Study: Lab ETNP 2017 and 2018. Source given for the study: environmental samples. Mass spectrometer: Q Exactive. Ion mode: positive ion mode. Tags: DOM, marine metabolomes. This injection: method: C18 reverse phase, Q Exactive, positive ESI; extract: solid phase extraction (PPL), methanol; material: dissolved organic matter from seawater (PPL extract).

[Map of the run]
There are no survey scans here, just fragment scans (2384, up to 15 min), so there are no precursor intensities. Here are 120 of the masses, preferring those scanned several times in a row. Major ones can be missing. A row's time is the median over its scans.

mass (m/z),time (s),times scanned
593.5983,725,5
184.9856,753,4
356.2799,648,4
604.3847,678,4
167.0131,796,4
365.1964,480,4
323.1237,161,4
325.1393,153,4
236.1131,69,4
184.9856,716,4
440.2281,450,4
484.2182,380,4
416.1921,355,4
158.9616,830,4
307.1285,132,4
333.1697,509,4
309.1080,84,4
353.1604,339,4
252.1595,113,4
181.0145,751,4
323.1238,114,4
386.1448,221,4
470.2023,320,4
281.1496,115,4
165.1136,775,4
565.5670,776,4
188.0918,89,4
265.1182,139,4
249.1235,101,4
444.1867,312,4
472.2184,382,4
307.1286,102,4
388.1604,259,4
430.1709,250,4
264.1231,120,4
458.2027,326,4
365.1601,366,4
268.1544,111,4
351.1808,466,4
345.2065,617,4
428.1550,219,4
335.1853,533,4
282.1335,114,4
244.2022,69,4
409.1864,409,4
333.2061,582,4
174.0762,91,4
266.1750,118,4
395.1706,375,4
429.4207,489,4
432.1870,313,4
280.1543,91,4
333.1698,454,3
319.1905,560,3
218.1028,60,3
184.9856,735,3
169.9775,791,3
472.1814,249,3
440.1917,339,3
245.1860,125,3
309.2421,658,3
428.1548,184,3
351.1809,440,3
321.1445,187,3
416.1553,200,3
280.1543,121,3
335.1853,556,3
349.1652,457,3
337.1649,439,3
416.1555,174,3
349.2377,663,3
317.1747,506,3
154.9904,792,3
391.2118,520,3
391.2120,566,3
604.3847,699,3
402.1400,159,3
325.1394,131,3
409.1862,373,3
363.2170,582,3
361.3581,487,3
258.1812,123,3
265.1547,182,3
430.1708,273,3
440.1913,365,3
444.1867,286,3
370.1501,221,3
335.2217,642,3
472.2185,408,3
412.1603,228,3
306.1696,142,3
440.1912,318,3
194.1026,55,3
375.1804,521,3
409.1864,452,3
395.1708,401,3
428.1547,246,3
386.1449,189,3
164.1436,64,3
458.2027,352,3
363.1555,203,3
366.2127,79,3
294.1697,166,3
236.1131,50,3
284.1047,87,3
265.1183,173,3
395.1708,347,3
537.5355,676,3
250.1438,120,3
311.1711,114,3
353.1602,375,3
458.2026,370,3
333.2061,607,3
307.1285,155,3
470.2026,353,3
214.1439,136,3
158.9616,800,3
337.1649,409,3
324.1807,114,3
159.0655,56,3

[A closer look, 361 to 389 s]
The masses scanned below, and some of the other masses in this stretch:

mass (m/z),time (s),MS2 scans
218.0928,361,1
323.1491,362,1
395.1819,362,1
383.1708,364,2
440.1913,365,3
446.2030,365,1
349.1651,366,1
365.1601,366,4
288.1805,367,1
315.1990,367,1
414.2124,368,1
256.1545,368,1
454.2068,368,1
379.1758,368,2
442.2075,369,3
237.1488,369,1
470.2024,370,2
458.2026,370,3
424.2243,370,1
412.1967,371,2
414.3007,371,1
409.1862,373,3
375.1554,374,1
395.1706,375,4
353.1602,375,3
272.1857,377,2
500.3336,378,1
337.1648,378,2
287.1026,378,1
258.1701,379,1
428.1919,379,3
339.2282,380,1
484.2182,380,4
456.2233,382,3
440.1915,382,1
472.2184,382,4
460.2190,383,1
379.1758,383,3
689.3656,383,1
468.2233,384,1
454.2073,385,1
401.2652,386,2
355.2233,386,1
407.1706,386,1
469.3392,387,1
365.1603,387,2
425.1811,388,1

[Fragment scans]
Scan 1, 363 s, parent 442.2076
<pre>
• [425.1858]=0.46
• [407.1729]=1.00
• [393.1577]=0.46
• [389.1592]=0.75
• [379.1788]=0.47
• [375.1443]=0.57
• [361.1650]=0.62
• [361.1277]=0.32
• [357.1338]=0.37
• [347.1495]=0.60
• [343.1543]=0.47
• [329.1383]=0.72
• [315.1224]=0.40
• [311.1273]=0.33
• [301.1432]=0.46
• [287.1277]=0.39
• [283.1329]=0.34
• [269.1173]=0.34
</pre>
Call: Ion C21H32NO9+, likely [M+NH4]+ of C21H28O9; structure open.
Peak formulas, by exact mass:
389.1592: C21H25O7+ loss of 2 H2O + NH3
375.1443: C20H23O7+
361.1650: C20H25O6+
361.1277: C19H21O7+
357.1338: C20H21O6+
347.1495: C19H23O6+
343.1543: C20H23O5+
329.1383: C19H21O5+
315.1224: C18H19O5+
311.1273: C19H19O4+
301.1432: C18H21O4+
283.1329: C18H19O3+

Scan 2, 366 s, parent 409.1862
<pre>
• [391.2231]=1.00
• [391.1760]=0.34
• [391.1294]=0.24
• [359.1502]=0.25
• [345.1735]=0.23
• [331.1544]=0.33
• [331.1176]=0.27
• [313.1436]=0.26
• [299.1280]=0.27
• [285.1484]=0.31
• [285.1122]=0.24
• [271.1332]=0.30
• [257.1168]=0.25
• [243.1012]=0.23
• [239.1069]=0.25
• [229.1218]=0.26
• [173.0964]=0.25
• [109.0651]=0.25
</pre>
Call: Ion C21H29O8+, likely [M+H]+ of C21H28O8; structure open.
Peak formulas, by exact mass:
391.1760: C21H27O7+ loss of H2O
359.1502: C20H23O6+
331.1544: C19H23O5+ loss of C2H6O3
331.1176: C18H19O6+
313.1436: C19H21O4+
299.1280: C18H19O4+
285.1484: C18H21O3+ loss of C3H8O5
271.1332: C17H19O3+ loss of C4H10O5
257.1168: C16H17O3+ loss of C5H12O5
243.1012: C15H15O3+ loss of C6H14O5
229.1218: C15H17O2+ loss of C6H12O6
173.0964: C12H13O+
109.0651: C7H9O+

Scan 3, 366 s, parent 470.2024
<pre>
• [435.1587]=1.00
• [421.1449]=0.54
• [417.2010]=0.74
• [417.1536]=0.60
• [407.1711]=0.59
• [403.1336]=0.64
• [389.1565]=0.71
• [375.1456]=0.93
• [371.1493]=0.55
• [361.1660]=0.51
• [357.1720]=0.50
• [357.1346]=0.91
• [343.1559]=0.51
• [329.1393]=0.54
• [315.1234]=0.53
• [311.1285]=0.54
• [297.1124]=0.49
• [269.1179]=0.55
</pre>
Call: The ion is C22H32NO10+.

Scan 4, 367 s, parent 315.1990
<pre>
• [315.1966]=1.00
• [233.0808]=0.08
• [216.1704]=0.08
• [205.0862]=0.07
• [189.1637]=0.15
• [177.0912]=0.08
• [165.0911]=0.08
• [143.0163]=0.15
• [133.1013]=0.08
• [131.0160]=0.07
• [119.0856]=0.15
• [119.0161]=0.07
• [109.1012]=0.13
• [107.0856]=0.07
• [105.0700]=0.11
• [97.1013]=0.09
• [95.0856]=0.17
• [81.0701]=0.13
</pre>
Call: By mass alone: 109.1012 C8H13+, 107.0856 C8H11+, 105.0700 C8H9+, 97.1013 C7H13+, 95.0856 C7H11+, 81.0701 C6H9+. Candidate ion formulas, none certain: C17H31O3S+, score 0.17.

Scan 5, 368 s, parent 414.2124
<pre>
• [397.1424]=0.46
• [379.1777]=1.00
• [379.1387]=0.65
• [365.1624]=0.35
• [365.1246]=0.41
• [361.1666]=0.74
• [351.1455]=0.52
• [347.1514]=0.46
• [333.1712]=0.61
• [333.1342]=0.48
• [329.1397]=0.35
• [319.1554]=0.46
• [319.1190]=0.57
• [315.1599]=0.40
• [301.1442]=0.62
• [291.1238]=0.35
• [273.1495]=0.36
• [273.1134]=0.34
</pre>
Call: The ion is C20H32NO8+.

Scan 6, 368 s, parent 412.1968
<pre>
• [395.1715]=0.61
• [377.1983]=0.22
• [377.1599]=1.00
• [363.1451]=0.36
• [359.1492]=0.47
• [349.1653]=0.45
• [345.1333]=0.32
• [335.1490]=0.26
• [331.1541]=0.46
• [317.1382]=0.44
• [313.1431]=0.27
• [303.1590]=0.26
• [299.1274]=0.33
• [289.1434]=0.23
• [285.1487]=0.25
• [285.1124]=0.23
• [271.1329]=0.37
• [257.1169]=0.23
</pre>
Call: Ion C20H30NO8+, likely [M+NH4]+ of C20H26O8; structure open. This scan alone may not settle the call.
Peak formulas, by exact mass:
395.1715: C20H27O8+ loss of NH3
377.1599: C20H25O7+ loss of H2O + NH3
363.1451: C19H23O7+
359.1492: C20H23O6+ loss of 2 H2O + NH3
349.1653: C19H25O6+ loss of CH5NO2
345.1333: C19H21O6+
335.1490: C18H23O6+ loss of C2H7NO2
331.1541: C19H23O5+
317.1382: C18H21O5+
313.1431: C19H21O4+
303.1590: C18H23O4+ loss of C2H7NO4
299.1274: C18H19O4+
289.1434: C17H21O4+ loss of C3H9NO4
285.1487: C18H21O3+
285.1124: C17H17O4+
271.1329: C17H19O3+

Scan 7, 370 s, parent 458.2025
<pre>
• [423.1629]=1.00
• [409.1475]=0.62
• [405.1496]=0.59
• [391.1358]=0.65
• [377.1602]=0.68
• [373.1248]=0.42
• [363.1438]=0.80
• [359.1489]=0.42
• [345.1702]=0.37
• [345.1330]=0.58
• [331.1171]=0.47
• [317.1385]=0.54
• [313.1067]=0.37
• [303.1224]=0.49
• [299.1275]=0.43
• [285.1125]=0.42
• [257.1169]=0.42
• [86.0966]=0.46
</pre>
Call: The ion is C21H32NO10+.
Peak formulas, by exact mass:
377.1602: C20H25O7+
363.1438: C19H23O7+
359.1489: C20H23O6+
345.1702: C20H25O5+
345.1330: C19H21O6+
331.1171: C18H19O6+
317.1385: C18H21O5+
313.1067: C18H17O5+
299.1275: C18H19O4+

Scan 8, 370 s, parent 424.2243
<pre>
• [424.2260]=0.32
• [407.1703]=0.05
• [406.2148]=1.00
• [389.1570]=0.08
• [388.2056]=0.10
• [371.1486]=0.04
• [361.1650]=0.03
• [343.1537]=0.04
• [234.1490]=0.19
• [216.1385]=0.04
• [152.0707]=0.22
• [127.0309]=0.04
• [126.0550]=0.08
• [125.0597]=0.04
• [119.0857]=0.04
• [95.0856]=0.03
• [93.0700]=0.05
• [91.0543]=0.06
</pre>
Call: Ion C23H35ClNO4+, likely [M+H]+ of C23H34ClNO4; structure open. This scan alone may not settle the call.
Peak formulas, by exact mass:
424.2260: precursor
406.2148: C23H33ClNO3+ loss of H2O
234.1490: C14H20NO2+ loss of C9H15ClO2
152.0707: C8H10NO2+
126.0550: C6H8NO2+
93.0700: C7H9+
91.0543: C7H7+

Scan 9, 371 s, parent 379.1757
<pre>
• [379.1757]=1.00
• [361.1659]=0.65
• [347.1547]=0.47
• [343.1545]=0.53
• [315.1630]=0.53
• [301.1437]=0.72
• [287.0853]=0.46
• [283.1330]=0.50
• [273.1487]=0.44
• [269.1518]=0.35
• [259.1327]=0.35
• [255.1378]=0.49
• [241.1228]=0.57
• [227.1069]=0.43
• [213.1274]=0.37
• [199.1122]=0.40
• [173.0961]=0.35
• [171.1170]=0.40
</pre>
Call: Ion C20H27O7+, likely [M+H]+ of C20H26O7; structure open.
Peak formulas, by exact mass:
379.1757: precursor
361.1659: C20H25O6+ loss of H2O
343.1545: C20H23O5+ loss of 2 H2O
301.1437: C18H21O4+ loss of C2H6O3
283.1330: C18H19O3+
273.1487: C17H21O3+ loss of C3H6O4
259.1327: C16H19O3+ loss of C4H8O4
255.1378: C17H19O2+ loss of C3H8O5
241.1228: C16H17O2+ loss of C4H10O5
227.1069: C15H15O2+ loss of C5H12O5
213.1274: C15H17O+ loss of C5H10O6
199.1122: C14H15O+ loss of C6H12O6
173.0961: C12H13O+
171.1170: C13H15+

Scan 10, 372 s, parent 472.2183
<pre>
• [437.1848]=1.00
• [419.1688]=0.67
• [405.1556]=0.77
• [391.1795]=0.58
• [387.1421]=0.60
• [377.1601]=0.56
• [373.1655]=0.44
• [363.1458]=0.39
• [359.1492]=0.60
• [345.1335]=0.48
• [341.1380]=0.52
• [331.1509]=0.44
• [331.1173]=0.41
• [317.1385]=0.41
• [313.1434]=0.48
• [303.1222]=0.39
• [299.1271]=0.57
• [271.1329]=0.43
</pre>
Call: The ion is C22H34NO10+.
Peak formulas, by exact mass:
419.1688: C22H27O8+ loss of 2 H2O + NH3
405.1556: C21H25O8+
377.1601: C20H25O7+
373.1655: C21H25O6+
359.1492: C20H23O6+
345.1335: C19H21O6+
341.1380: C20H21O5+
313.1434: C19H21O4+

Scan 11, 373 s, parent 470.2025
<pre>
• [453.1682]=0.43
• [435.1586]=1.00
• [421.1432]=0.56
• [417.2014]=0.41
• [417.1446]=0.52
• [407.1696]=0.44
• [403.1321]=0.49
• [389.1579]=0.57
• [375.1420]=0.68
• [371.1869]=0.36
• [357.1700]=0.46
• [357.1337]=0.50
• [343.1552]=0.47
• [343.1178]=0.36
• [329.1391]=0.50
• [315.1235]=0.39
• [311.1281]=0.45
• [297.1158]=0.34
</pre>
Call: Ion C22H32NO10+, likely [M+NH4]+ of C22H28O10; structure open.
Peak formulas, by exact mass:
407.1696: C21H27O8+ loss of CH5NO2
357.1700: C21H25O5+
357.1337: C20H21O6+
343.1552: C20H23O5+
343.1178: C19H19O6+
329.1391: C19H21O5+
311.1281: C19H19O4+

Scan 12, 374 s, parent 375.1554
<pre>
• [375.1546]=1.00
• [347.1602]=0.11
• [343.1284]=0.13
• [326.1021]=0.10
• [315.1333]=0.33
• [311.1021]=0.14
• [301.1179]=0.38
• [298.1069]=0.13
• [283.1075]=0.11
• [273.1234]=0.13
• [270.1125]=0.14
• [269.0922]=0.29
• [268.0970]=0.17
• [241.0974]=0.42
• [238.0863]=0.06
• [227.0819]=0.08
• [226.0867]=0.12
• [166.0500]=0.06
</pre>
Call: Ion C19H23N2O6+, likely [M+H]+ of C19H22N2O6; structure open.
Peak formulas, by exact mass:
375.1546: precursor
347.1602: C18H23N2O5+ loss of CO
343.1284: C18H19N2O5+ loss of CH4O
326.1021: C18H16NO5+
315.1333: C17H19N2O4+ loss of C2H4O2
311.1021: C17H15N2O4+
301.1179: C16H17N2O4+ loss of C3H6O2
298.1069: C17H16NO4+ loss of C2H7NO2
283.1075: C16H15N2O3+ loss of C3H8O3
273.1234: C15H17N2O3+ loss of C4H6O3
270.1125: C16H16NO3+ loss of C3H7NO3
269.0922: C15H13N2O3+ loss of C4H10O3
268.0970: C16H14NO3+ loss of C3H9NO3
241.0974: C14H13N2O2+ loss of C5H10O4
238.0863: C15H12NO2+ loss of C4H11NO4
227.0819: C13H11N2O2+ loss of C6H12O4
226.0867: C14H12NO2+ loss of C5H11NO4
166.0500: C8H8NO3+

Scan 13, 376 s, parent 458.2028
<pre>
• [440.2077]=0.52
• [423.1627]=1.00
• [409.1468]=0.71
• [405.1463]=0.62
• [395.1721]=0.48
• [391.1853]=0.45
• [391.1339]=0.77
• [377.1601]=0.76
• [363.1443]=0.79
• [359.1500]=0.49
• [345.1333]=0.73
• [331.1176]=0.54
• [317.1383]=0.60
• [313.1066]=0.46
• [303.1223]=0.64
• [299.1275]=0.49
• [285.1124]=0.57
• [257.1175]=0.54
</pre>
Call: The ion is C21H32NO10+.
Peak formulas, by exact mass:
391.1853: C17H29NO9+•
377.1601: C20H25O7+
363.1443: C19H23O7+
359.1500: C20H23O6+
345.1333: C19H21O6+
331.1176: C18H19O6+
317.1383: C18H21O5+
313.1066: C18H17O5+
299.1275: C18H19O4+

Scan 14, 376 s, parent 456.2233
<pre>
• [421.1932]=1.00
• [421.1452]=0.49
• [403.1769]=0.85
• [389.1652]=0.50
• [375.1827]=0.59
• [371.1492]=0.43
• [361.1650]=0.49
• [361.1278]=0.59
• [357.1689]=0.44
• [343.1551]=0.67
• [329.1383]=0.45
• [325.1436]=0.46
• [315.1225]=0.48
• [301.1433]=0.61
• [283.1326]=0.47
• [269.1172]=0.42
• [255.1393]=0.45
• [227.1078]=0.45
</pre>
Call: The ion is C22H34NO9+. This scan alone may not settle the call.

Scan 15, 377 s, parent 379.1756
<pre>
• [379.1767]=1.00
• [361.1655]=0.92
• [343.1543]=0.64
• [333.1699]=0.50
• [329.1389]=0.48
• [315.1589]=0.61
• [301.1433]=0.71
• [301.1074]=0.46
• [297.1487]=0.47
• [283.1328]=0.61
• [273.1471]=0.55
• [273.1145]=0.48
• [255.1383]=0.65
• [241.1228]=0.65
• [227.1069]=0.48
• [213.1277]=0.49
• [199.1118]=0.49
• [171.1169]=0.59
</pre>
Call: The ion is C20H27O7+. This scan alone may not settle the call.
Peak formulas, by exact mass:
379.1767: precursor
361.1655: C20H25O6+ loss of H2O
343.1543: C20H23O5+ loss of 2 H2O
333.1699: C19H25O5+ loss of CH2O2
329.1389: C19H21O5+
315.1589: C19H23O4+ loss of CH2O2 + H2O
301.1433: C18H21O4+ loss of C2H6O3
301.1074: C17H17O5+
297.1487: C19H21O3+
283.1328: C18H19O3+
255.1383: C17H19O2+ loss of C3H8O5
241.1228: C16H17O2+ loss of C4H10O5
227.1069: C15H15O2+ loss of C5H12O5
213.1277: C15H17O+ loss of C5H10O6
199.1118: C14H15O+ loss of C6H12O6
171.1169: C13H15+

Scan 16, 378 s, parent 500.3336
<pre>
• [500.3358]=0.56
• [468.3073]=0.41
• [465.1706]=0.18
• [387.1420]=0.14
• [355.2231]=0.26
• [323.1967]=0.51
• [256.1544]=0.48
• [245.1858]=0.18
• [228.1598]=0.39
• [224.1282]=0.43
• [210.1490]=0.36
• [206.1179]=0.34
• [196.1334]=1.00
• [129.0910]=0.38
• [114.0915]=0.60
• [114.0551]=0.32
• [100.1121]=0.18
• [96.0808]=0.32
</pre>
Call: Ion C25H46N3O7+, likely [M+H]+ of C25H45N3O7; structure open.
Peak formulas, by exact mass:
500.3358: precursor
468.3073: C24H42N3O6+ loss of CH4O
355.2231: C18H31N2O5+ loss of C7H15NO2
323.1967: C17H27N2O4+ loss of C8H19NO3
256.1544: C13H22NO4+
245.1858: C12H25N2O3+
228.1598: C12H22NO3+
224.1282: C12H18NO3+
210.1490: C12H20NO2+
206.1179: C12H16NO2+
196.1334: C11H18NO2+
129.0910: C7H13O2+
114.0915: C6H12NO+
114.0551: C5H8NO2+
100.1121: C6H14N+
96.0808: C6H10N+

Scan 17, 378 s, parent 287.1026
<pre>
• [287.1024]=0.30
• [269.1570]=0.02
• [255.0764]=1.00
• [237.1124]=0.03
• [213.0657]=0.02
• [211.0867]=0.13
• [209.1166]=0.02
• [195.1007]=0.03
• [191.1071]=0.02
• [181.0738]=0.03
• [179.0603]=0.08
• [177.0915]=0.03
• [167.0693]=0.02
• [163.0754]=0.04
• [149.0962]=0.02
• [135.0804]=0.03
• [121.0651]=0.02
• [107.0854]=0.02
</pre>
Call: Ion C15H15N2O4+, likely [M+H]+ of C15H14N2O4; structure open.
Chance of each structure for C15H14N2O4 [M+H]+:
14% COC(OC)c1nc(C(=O)O)cc2c1[nH]c1ccccc12 (in silico)
86% something else
Peak formulas, by exact mass:
287.1024: precursor
255.0764: C14H11N2O3+ loss of CH4O
211.0867: C13H11N2O+ loss of C2H4O3
179.0603: C12H7N2+ loss of C3H8O4

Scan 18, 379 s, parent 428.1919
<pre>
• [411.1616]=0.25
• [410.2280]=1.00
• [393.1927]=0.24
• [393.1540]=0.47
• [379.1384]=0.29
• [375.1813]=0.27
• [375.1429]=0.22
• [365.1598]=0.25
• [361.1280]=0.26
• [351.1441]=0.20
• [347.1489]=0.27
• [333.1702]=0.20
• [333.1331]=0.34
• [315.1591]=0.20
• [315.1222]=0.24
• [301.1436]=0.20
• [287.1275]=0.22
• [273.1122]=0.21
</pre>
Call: Ion C20H30NO9+, likely [M+NH4]+ of C20H26O9; structure open.
Peak formulas, by exact mass:
393.1540: C20H25O8+ loss of H2O + NH3
379.1384: C19H23O8+
375.1429: C20H23O7+ loss of 2 H2O + NH3
365.1598: C19H25O7+ loss of CH5NO2
361.1280: C19H21O7+
351.1441: C18H23O7+ loss of C2H7NO2
347.1489: C19H23O6+
333.1702: C19H25O5+ loss of CH5NO4
333.1331: C18H21O6+
315.1591: C19H23O4+
315.1222: C18H19O5+
301.1436: C18H21O4+
287.1275: C17H19O4+

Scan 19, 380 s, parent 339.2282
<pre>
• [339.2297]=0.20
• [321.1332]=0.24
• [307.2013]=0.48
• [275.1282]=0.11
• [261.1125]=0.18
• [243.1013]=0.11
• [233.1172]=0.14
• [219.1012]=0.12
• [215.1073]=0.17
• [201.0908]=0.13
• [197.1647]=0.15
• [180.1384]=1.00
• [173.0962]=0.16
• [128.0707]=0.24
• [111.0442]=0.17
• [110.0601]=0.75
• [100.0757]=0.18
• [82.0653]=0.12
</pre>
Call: Ion C18H31N2O4+, likely [M+H]+ of C18H30N2O4; structure open.
Peak formulas, by exact mass:
339.2297: precursor
307.2013: C17H27N2O3+ loss of CH4O
197.1647: C11H21N2O+ loss of C7H10O3
180.1384: C11H18NO+ loss of C7H13NO3
173.0962: C12H13O+
128.0707: C6H10NO2+
111.0442: C6H7O2+
110.0601: C6H8NO+
100.0757: C5H10NO+
82.0653: C5H8N+

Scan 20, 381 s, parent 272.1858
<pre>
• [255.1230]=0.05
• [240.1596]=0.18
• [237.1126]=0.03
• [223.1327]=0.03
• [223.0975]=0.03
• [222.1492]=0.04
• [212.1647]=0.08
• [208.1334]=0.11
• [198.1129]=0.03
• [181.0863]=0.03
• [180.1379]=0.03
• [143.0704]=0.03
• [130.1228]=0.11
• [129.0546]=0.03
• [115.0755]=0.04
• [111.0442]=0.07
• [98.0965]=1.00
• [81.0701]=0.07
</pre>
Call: Ion C14H26NO4+, likely [M+H]+ of C14H25NO4; structure open. Likely class: Fatty Acyls.
Peak formulas, by exact mass:
240.1596: C13H22NO3+ loss of CH4O
222.1492: C13H20NO2+
212.1647: C12H22NO2+ loss of C2H4O2
208.1334: C12H18NO2+
130.1228: C7H16NO+ loss of C7H10O3
111.0442: C6H7O2+ loss of C8H19NO2
98.0965: C6H12N+ loss of C8H14O4
81.0701: C6H9+ loss of C8H17NO4

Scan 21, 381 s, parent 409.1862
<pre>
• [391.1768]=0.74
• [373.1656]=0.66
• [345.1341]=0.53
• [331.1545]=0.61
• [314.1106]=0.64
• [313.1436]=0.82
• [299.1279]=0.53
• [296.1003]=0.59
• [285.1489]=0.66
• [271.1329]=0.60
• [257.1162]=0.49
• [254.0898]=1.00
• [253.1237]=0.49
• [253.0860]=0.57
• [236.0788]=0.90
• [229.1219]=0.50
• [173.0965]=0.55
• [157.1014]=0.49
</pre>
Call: Ion C21H29O8+, likely [M+H]+ of C21H28O8; structure open.
Peak formulas, by exact mass:
391.1768: C21H27O7+ loss of H2O
373.1656: C21H25O6+ loss of 2 H2O
345.1341: C19H21O6+
331.1545: C19H23O5+ loss of C2H6O3
313.1436: C19H21O4+
299.1279: C18H19O4+
285.1489: C18H21O3+ loss of C3H8O5
271.1329: C17H19O3+ loss of C4H10O5
229.1219: C15H17O2+ loss of C6H12O6
173.0965: C12H13O+
157.1014: C12H13+

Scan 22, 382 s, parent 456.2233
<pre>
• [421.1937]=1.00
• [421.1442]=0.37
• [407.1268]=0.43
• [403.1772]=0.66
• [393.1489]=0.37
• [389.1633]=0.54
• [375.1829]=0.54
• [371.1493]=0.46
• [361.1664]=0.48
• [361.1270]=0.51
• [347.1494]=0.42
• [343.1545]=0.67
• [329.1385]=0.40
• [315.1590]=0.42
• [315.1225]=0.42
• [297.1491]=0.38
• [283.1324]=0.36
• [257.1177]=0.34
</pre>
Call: Ion C22H34NO9+, likely [M+NH4]+ of C22H30O9; structure open.

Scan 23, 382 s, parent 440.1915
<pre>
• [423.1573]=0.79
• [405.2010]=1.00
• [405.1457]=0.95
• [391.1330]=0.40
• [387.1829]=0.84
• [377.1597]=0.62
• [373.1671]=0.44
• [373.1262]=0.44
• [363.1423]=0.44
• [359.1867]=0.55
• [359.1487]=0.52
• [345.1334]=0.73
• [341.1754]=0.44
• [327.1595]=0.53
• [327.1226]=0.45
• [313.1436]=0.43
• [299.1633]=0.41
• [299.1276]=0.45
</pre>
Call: Ion C21H30NO9+, likely [M+NH4]+ of C21H26O9; structure open.
Peak formulas, by exact mass:
377.1597: C20H25O7+ loss of CH5NO2
359.1487: C20H23O6+
345.1334: C19H21O6+
327.1595: C20H23O4+
327.1226: C19H19O5+
313.1436: C19H21O4+
299.1633: C19H23O3+ loss of C2H7NO6
299.1276: C18H19O4+

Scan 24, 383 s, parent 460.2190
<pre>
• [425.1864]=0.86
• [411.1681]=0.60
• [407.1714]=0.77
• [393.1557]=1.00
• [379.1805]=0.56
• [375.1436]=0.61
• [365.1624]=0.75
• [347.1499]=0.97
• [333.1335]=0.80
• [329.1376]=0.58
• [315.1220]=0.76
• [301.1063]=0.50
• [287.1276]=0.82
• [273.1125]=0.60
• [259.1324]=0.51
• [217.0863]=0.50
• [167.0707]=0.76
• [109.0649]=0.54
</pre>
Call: Ion C21H34NO10+, likely [M+NH4]+ of C21H30O10; structure open.
Peak formulas, by exact mass:
407.1714: C21H27O8+ loss of 2 H2O + NH3
393.1557: C20H25O8+
375.1436: C20H23O7+
347.1499: C19H23O6+
333.1335: C18H21O6+
329.1376: C19H21O5+
315.1220: C18H19O5+
217.0863: C13H13O3+
167.0707: C9H11O3+
109.0649: C7H9O+

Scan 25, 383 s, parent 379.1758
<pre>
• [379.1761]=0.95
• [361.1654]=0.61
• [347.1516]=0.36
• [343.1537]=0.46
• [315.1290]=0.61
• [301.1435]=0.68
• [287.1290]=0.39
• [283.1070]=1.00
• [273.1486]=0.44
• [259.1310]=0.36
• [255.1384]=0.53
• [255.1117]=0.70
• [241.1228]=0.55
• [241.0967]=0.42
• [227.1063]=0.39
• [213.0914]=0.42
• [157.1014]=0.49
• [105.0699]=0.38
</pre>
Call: Ion C20H27O7+, likely [M+H]+ of C20H26O7; structure open.
Peak formulas, by exact mass:
379.1761: precursor
361.1654: C20H25O6+ loss of H2O
343.1537: C20H23O5+ loss of 2 H2O
301.1435: C18H21O4+ loss of C2H6O3
287.1290: C17H19O4+ loss of C3H8O3
273.1486: C17H21O3+ loss of C3H6O4
255.1384: C17H19O2+ loss of C3H8O5
241.1228: C16H17O2+ loss of C4H10O5
227.1063: C15H15O2+ loss of C5H12O5
213.0914: C14H13O2+ loss of C6H14O5
157.1014: C12H13+
105.0699: C8H9+

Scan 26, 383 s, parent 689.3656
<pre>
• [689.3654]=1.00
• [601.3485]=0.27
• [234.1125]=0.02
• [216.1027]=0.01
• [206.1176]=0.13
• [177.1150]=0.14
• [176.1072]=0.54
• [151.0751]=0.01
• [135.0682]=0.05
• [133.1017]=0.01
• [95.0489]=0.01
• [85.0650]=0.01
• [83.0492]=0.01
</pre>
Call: Candidate ion formulas, none certain: C36H53N2O11+, score 0.09.

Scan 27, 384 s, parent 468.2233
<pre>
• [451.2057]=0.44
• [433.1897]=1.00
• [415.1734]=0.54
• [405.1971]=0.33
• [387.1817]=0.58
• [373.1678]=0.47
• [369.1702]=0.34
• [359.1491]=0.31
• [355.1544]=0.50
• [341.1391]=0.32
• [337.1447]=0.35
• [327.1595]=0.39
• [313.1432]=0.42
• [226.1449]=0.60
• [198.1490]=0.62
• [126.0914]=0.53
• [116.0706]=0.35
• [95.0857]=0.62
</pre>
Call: The ion is C23H34NO9+.
Peak formulas, by exact mass:
387.1817: C22H27O6+
369.1702: C22H25O5+
359.1491: C20H23O6+
355.1544: C21H23O5+
341.1391: C20H21O5+
337.1447: C21H21O4+
327.1595: C20H23O4+
198.1490: C11H20NO2+
95.0857: C7H11+

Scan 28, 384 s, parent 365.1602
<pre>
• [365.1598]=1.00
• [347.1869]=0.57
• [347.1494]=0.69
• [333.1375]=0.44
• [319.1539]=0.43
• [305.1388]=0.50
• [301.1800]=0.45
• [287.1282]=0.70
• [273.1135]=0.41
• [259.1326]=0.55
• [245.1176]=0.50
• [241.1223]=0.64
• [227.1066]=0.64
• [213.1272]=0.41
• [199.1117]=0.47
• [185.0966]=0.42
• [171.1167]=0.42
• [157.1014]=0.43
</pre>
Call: Ion C19H25O7+, likely [M+H]+ of C19H24O7; structure open.
Peak formulas, by exact mass:
365.1598: precursor
347.1494: C19H23O6+ loss of H2O
319.1539: C18H23O5+ loss of CH2O2
305.1388: C17H21O5+ loss of C2H4O2
287.1282: C17H19O4+ loss of C2H6O3
259.1326: C16H19O3+ loss of C3H6O4
245.1176: C15H17O3+ loss of C4H8O4
241.1223: C16H17O2+ loss of C3H8O5
227.1066: C15H15O2+ loss of C4H10O5
213.1272: C15H17O+ loss of C4H8O6
199.1117: C14H15O+ loss of C5H10O6
185.0966: C13H13O+ loss of C6H12O6
171.1167: C13H15+ loss of C6H10O7
157.1014: C12H13+

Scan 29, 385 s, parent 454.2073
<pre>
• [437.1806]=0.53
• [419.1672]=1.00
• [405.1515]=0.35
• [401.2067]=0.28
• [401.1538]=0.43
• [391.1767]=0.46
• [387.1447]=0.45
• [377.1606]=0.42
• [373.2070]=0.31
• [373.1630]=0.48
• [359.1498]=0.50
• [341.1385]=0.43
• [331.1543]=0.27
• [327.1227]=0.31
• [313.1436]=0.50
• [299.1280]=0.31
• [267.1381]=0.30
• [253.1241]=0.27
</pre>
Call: Ion C22H32NO9+, likely [M+NH4]+ of C22H28O9; structure open.
Peak formulas, by exact mass:
437.1806: C22H29O9+ loss of NH3
391.1767: C21H27O7+ loss of CH5NO2
387.1447: C21H23O7+
377.1606: C20H25O7+ loss of C2H7NO2
359.1498: C20H23O6+
341.1385: C20H21O5+
331.1543: C19H23O5+ loss of C3H9NO4
327.1227: C19H19O5+
313.1436: C19H21O4+

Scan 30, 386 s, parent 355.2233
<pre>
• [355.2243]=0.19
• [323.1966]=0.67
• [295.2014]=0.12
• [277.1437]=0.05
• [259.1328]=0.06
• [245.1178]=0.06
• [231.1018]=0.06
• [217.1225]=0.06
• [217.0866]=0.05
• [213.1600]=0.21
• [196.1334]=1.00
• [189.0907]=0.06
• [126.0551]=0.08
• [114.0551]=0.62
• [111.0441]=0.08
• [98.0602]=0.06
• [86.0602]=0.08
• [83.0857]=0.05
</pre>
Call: Best ion formula, uncertain: C18H31N2O5+. This spectrum alone may not be enough to confirm it.
Peak formulas, by exact mass:
355.2243: precursor
323.1966: C17H27N2O4+ loss of CH4O
295.2014: C16H27N2O3+ loss of C2H4O2
277.1437: C16H21O4+
259.1328: C16H19O3+
245.1178: C15H17O3+
213.1600: C11H21N2O2+ loss of C7H10O3
196.1334: C11H18NO2+ loss of C7H13NO3
189.0907: C12H13O2+
126.0551: C6H8NO2+
114.0551: C5H8NO2+
111.0441: C6H7O2+
98.0602: C5H8NO+
86.0602: C4H8NO+
83.0857: C6H11+

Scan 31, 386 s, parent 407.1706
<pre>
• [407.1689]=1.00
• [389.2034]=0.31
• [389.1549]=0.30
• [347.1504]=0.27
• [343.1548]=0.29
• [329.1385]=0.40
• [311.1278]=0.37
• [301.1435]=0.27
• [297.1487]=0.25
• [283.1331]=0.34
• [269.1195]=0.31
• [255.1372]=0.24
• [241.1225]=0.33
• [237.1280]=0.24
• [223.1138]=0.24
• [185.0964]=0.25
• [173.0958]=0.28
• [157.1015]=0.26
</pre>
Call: Ion C21H27O8+, likely [M+H]+ of C21H26O8; structure open.
Peak formulas, by exact mass:
407.1689: precursor
347.1504: C19H23O6+ loss of C2H4O2
343.1548: C20H23O5+ loss of CH2O2 + H2O
329.1385: C19H21O5+ loss of C2H6O3
311.1278: C19H19O4+
301.1435: C18H21O4+ loss of C3H6O4
297.1487: C19H21O3+ loss of C2H6O5
283.1331: C18H19O3+ loss of C3H8O5
255.1372: C17H19O2+ loss of C4H8O6
241.1225: C16H17O2+ loss of C5H10O6
237.1280: C17H17O+ loss of C4H10O7
185.0964: C13H13O+
173.0958: C12H13O+
157.1015: C12H13+

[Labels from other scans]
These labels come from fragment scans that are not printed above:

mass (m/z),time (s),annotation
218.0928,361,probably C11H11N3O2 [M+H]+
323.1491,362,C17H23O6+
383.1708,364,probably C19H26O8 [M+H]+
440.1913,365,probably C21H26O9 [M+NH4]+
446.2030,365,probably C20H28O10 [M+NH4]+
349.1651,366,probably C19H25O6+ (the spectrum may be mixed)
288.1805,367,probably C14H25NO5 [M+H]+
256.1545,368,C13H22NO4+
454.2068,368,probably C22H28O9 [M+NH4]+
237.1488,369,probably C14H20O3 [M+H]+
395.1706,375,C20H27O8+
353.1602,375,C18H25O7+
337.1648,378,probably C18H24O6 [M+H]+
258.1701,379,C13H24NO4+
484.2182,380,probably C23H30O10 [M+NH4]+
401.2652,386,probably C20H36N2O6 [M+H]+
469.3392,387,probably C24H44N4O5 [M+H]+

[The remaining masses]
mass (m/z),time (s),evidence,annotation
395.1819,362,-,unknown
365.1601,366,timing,probably [M+H-H2O]+ of the molecule that gives 383.1708 (C19H26O8)
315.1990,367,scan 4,unknown
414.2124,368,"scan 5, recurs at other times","probably C20H32NO8+ (perhaps background, or a peak's tail)"
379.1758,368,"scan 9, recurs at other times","probably C20H26O7 [M+H]+ (perhaps background, or a peak's tail)"
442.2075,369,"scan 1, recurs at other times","probably C21H28O9 [M+NH4]+ (perhaps background, or a peak's tail)"
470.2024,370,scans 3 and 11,probably C22H28O10 [M+NH4]+
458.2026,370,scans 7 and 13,C21H32NO10+
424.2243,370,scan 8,probably C23H34ClNO4 [M+H]+
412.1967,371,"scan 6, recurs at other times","probably C20H26O8 [M+NH4]+ (perhaps background, or a peak's tail)"
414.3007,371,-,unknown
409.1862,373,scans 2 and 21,probably C21H28O8 [M+H]+
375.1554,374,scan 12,probably C19H22N2O6 [M+H]+
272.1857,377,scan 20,probably C14H25NO4 [M+H]+
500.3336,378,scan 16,probably C25H45N3O7 [M+H]+
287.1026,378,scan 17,probably C15H14N2O4 [M+H]+
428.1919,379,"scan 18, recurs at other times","probably C20H26O9 [M+NH4]+ (perhaps background, or a peak's tail)"
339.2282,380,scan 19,probably C18H30N2O4 [M+H]+
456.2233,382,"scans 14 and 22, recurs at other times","probably C22H30O9 [M+NH4]+ (perhaps background, or a peak's tail)"
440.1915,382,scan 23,probably C21H26O9 [M+NH4]+
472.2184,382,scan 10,C22H34NO10+
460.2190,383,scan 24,probably C21H30O10 [M+NH4]+
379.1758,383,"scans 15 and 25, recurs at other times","probably C20H26O7 [M+H]+ (perhaps background, or a peak's tail)"
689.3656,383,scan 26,unknown
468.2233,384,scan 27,C23H34NO9+
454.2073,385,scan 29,probably C22H28O9 [M+NH4]+
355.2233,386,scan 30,tentatively C18H31N2O5+
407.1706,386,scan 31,probably C21H26O8 [M+H]+
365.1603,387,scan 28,probably C19H24O7 [M+H]+
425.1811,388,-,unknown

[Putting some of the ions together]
- At 364 s, 2 masses probably come from one molecule, C19H26O8: 383.1708 [M+H]+ and 365.1601 [M+H-H2O]+.